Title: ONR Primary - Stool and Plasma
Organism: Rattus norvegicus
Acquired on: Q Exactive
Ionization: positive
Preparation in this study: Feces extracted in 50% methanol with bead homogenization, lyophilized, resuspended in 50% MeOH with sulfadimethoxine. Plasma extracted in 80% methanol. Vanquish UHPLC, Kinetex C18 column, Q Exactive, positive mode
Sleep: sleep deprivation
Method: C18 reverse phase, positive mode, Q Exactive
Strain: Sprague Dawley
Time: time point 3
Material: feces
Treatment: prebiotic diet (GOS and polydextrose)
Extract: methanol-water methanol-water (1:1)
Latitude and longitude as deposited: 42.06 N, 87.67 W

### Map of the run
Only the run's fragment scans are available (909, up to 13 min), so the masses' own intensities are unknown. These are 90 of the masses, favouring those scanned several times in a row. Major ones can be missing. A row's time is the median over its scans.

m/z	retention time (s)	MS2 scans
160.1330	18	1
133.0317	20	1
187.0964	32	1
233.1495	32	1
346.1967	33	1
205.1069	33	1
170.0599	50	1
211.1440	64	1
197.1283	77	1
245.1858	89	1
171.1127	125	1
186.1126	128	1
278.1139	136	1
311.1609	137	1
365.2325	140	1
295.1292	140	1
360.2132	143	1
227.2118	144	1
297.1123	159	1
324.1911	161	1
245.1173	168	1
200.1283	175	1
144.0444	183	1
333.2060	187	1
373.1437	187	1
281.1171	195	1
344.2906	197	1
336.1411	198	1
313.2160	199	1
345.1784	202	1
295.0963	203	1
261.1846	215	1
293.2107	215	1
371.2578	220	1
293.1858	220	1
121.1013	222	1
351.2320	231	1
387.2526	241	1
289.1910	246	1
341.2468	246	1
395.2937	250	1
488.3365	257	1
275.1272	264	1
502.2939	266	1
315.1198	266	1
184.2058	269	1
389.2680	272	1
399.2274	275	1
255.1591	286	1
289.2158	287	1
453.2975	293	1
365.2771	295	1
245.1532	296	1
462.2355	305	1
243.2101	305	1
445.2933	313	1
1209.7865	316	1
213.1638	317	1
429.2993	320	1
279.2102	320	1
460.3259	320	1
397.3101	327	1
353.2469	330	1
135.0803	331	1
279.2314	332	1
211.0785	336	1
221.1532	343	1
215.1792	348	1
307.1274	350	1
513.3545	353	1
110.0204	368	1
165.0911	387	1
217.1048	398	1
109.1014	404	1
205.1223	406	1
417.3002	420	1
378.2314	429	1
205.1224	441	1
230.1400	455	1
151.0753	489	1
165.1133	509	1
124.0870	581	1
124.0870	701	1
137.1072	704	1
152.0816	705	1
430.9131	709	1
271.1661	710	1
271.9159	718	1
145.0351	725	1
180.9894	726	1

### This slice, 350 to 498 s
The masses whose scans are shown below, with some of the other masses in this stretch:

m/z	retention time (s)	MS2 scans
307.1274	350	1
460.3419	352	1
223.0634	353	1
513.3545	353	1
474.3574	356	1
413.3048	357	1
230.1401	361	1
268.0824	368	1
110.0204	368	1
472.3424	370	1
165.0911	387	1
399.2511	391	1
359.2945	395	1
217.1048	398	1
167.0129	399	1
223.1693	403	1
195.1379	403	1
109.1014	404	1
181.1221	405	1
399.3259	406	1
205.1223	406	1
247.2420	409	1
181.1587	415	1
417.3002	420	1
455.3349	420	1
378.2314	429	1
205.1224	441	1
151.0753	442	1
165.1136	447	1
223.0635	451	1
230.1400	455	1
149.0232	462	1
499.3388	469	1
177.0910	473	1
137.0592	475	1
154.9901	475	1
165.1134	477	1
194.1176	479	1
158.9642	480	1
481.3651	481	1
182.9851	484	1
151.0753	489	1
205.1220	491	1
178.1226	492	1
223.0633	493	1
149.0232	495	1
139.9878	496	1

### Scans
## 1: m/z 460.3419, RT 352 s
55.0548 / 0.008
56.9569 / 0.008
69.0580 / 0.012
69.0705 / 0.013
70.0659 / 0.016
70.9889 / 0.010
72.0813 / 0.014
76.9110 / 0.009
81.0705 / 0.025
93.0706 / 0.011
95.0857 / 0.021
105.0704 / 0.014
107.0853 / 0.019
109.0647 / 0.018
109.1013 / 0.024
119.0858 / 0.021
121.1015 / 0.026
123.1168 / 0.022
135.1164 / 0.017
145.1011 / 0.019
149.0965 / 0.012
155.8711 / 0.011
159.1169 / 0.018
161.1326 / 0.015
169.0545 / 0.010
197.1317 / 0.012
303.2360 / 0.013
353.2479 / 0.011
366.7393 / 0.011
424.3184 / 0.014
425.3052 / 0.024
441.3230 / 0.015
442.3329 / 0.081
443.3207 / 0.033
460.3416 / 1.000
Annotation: Composition C28H46NO4+; not identified further.
Peaks: 460.3416 C28H46NO4+ precursor; 442.3329 C28H44NO3+ (H2O lost); 441.3230 C28H43NO3+•; 425.3052 C28H41O3+ (H2O + NH3 lost); 161.1326 C12H17+; 159.1169 C12H15+; 149.0965 C10H13O+; 145.1011 C11H13+; 135.1164 C10H15+; 123.1168 C9H15+; 121.1015 C9H13+; 119.0858 C9H11+; 109.1013 C8H13+; 109.0647 C7H9O+; 107.0853 C8H11+; 105.0704 C8H9+; 95.0857 C7H11+; 93.0706 C7H9+; 81.0705 C6H9+; 72.0813 C4H10N+; 70.0659 C4H8N+; 69.0705 C5H9+; 55.0548 C4H7+
Chance of each structure for C28H45NO4 [M+H]+: CC(CCC(=O)OCC(C)(C)N)C1CCC2C3CC(=O)C4CC(=O)CCC4(C)C3CCC12C (0.36); CC(CCC(=O)OCC(C)(C)N)C1CCC2C3C(=O)CC4CC(=O)CCC4(C)C3CCC12C (in silico) (0.09); not listed (0.55)

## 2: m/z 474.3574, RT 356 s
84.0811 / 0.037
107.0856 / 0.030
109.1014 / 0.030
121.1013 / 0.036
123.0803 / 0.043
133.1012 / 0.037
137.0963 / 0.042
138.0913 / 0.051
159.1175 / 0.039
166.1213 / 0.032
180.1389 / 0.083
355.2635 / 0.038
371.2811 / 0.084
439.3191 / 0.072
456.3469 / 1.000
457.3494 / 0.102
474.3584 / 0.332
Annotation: Composition C29H48NO4+; not identified further.
Peaks: 474.3584 C29H48NO4+ precursor; 456.3469 C29H46NO3+ (H2O lost); 180.1389 C11H18NO+; 138.0913 C8H12NO+; 137.0963 C9H13O+; 123.0803 C8H11O+

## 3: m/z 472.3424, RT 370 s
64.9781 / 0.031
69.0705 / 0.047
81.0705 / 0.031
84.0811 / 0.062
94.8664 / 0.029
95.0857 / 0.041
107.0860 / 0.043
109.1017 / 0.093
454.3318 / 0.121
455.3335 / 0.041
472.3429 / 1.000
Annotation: Best ion formula, uncertain: C29H46NO4+.
Peaks: 472.3429 C29H46NO4+ precursor; 454.3318 C29H44NO3+ (H2O lost); 109.1017 C8H13+; 107.0860 C8H11+; 95.0857 C7H11+; 84.0811 C5H10N+; 81.0705 C6H9+; 69.0705 C5H9+

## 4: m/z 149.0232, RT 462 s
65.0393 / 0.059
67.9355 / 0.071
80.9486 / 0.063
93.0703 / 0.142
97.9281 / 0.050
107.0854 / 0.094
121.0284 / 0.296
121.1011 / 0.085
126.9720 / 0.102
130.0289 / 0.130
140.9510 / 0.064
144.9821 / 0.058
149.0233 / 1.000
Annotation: Best ion formula, uncertain: C8H5O3+.

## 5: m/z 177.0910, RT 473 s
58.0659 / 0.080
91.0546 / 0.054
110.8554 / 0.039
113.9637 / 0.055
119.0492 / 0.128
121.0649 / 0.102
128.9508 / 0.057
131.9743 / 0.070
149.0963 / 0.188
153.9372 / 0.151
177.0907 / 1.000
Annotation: Composition C11H13O2+; not identified further. A better scan would help confirm this.
Peaks: 177.0907 C11H13O2+ precursor; 149.0963 C10H13O+ (CO lost); 121.0649 C8H9O+ (C3H4O lost); 119.0492 C8H7O+ (C3H6O lost); 91.0546 C7H7+ (C4H6O2 lost)
Chance of each structure for C11H12O2 [M+H]+: Allyl phenylacetate, C=CCOC(=O)Cc1ccccc1 (0.19); 3-(4-methoxyphenyl)-2-methylprop-2-enal, COc1ccc(C=C(C)C=O)cc1 (0.07); not listed (0.74)

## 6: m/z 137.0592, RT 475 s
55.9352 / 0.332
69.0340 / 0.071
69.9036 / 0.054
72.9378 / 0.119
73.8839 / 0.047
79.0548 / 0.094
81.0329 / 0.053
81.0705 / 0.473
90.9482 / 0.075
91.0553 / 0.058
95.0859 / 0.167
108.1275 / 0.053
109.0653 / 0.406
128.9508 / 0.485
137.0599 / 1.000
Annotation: Composition C8H9O2+; not identified further.

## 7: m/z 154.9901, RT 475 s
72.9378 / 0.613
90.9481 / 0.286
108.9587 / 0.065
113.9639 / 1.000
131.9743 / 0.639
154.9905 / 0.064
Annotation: Reads as inorganic or metal-containing ion.

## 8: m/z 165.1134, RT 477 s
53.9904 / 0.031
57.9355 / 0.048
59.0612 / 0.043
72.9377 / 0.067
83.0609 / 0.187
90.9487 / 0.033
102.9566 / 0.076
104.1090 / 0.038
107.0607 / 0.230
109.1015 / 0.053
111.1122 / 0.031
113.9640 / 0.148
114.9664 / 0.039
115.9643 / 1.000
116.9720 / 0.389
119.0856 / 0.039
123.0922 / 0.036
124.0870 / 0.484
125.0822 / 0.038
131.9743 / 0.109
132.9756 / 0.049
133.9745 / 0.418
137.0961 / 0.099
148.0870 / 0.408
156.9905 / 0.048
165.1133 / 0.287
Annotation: Best ion formula, uncertain: C8H13N4+. Much of the strong signal is not assigned to this ion.

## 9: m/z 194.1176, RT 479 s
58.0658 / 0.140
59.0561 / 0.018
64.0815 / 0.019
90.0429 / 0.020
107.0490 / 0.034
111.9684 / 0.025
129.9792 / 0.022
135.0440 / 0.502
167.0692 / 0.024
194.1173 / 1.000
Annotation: Tentatively (4-carboxyphenyl)methyl-trimethylazanium, C[N+](C)(C)Cc1ccc(C(=O)O)cc1 (C11H16NO2, [M]+).
Peaks: 194.1173 C11H16NO2+ precursor; 135.0440 C8H7O2+ (C3H9N lost); 107.0490 C7H7O+ (C4H9NO lost); 58.0658 C3H8N+ (C8H8O2 lost)
Chance of each structure for C11H16NO2 [M]+: (4-carboxyphenyl)methyl-trimethylazanium, C[N+](C)(C)Cc1ccc(C(=O)O)cc1 (0.58); (3-carboxyphenyl)methyl-trimethylazanium, C[N+](C)(C)Cc1cccc(C(=O)O)c1 (0.06); not listed (0.36)

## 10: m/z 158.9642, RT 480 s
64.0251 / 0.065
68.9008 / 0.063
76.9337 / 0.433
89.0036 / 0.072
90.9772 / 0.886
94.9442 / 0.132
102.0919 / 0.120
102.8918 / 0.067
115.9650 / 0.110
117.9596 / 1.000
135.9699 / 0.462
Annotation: Reads as salt cluster ion.

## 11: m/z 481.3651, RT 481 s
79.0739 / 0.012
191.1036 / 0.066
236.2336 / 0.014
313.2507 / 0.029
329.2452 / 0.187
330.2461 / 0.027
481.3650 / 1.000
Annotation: Best ion formula, uncertain: C30H50NaO3+.
Peaks: 481.3650 C30H50NaO3+ precursor; 329.2452 C20H34NaO2+ (C10H16O lost); 313.2507 C20H34NaO+ (C10H16O2 lost); 191.1036 C10H16NaO2+

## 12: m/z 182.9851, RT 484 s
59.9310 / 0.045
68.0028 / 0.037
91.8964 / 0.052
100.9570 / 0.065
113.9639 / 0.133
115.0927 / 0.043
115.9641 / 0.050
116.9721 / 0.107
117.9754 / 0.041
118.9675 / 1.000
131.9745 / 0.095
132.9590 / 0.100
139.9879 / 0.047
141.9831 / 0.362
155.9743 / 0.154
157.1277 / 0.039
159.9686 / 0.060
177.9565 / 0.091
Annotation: Reads as inorganic or metal-containing ion.

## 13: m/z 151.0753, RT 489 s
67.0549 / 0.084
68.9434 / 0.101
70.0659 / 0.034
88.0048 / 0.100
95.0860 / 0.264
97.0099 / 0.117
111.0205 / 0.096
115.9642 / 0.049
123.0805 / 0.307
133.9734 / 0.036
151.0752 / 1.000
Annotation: Losses from the precursor: CO to 123.0805. Small ions: 123.0805 C8H11O+, 95.0860 C7H11+, 67.0549 C5H7+.

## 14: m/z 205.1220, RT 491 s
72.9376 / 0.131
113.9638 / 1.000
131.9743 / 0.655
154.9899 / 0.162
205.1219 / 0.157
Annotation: Reads as inorganic or metal-containing ion.

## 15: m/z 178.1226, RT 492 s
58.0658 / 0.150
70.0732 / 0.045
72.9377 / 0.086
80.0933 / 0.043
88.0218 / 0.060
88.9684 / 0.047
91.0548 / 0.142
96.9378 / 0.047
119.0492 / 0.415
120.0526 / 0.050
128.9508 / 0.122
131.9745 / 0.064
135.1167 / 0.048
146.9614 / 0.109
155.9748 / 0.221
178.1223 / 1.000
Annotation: Composition C11H16NO+; not identified further.

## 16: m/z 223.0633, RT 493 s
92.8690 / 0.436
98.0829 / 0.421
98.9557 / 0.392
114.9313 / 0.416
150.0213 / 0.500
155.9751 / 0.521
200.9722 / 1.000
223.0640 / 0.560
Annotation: Reads as inorganic or metal-containing ion. A better scan would help confirm this.

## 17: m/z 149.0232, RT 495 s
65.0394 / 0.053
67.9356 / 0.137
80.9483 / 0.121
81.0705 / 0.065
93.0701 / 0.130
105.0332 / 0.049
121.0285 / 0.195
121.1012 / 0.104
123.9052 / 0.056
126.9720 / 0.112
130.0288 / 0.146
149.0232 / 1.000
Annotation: Best ion formula, uncertain: C8H5O3+.

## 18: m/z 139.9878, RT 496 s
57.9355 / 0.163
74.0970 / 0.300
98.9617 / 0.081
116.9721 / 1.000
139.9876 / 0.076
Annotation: Reads as inorganic or metal-containing ion.

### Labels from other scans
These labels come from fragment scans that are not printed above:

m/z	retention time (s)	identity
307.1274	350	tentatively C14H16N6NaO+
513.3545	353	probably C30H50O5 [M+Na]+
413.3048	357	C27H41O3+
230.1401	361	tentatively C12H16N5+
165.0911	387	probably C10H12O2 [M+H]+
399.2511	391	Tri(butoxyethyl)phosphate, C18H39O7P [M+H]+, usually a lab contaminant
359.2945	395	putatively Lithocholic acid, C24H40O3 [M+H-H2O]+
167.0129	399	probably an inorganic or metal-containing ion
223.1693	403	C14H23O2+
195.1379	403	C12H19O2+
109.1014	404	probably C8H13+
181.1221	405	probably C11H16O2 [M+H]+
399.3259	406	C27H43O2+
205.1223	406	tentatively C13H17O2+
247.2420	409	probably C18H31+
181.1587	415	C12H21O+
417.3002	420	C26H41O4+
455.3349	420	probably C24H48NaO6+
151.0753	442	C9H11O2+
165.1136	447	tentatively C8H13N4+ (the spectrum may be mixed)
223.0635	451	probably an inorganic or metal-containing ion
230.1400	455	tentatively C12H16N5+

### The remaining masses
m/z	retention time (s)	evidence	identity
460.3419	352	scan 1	C28H46NO4+
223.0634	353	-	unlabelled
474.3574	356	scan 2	C29H48NO4+
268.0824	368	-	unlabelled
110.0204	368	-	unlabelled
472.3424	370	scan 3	tentatively C29H46NO4+
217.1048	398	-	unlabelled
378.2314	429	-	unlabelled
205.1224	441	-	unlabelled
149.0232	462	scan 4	tentatively C8H5O3+
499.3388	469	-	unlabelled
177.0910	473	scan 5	probably C11H13O2+
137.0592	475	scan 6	probably C8H9O2+
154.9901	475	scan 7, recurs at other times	probably an inorganic or metal-containing ion (perhaps background, or a peak's tail)
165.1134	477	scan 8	tentatively C8H13N4+ (the spectrum may be mixed)
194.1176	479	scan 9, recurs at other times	tentatively (4-carboxyphenyl)methyl-trimethylazanium, C11H16NO2 [M]+, usually a lab contaminant (perhaps background, or a peak's tail)
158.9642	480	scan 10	probably a salt cluster ion
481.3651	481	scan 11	tentatively C30H50NaO3+
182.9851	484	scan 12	probably an inorganic or metal-containing ion
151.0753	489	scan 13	unlabelled
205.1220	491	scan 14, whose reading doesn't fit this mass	unlabelled
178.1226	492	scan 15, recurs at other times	probably C11H16NO+ (perhaps background, or a peak's tail)
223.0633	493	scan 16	probably an inorganic or metal-containing ion
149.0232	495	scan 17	tentatively C8H5O3+
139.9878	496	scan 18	probably an inorganic or metal-containing ion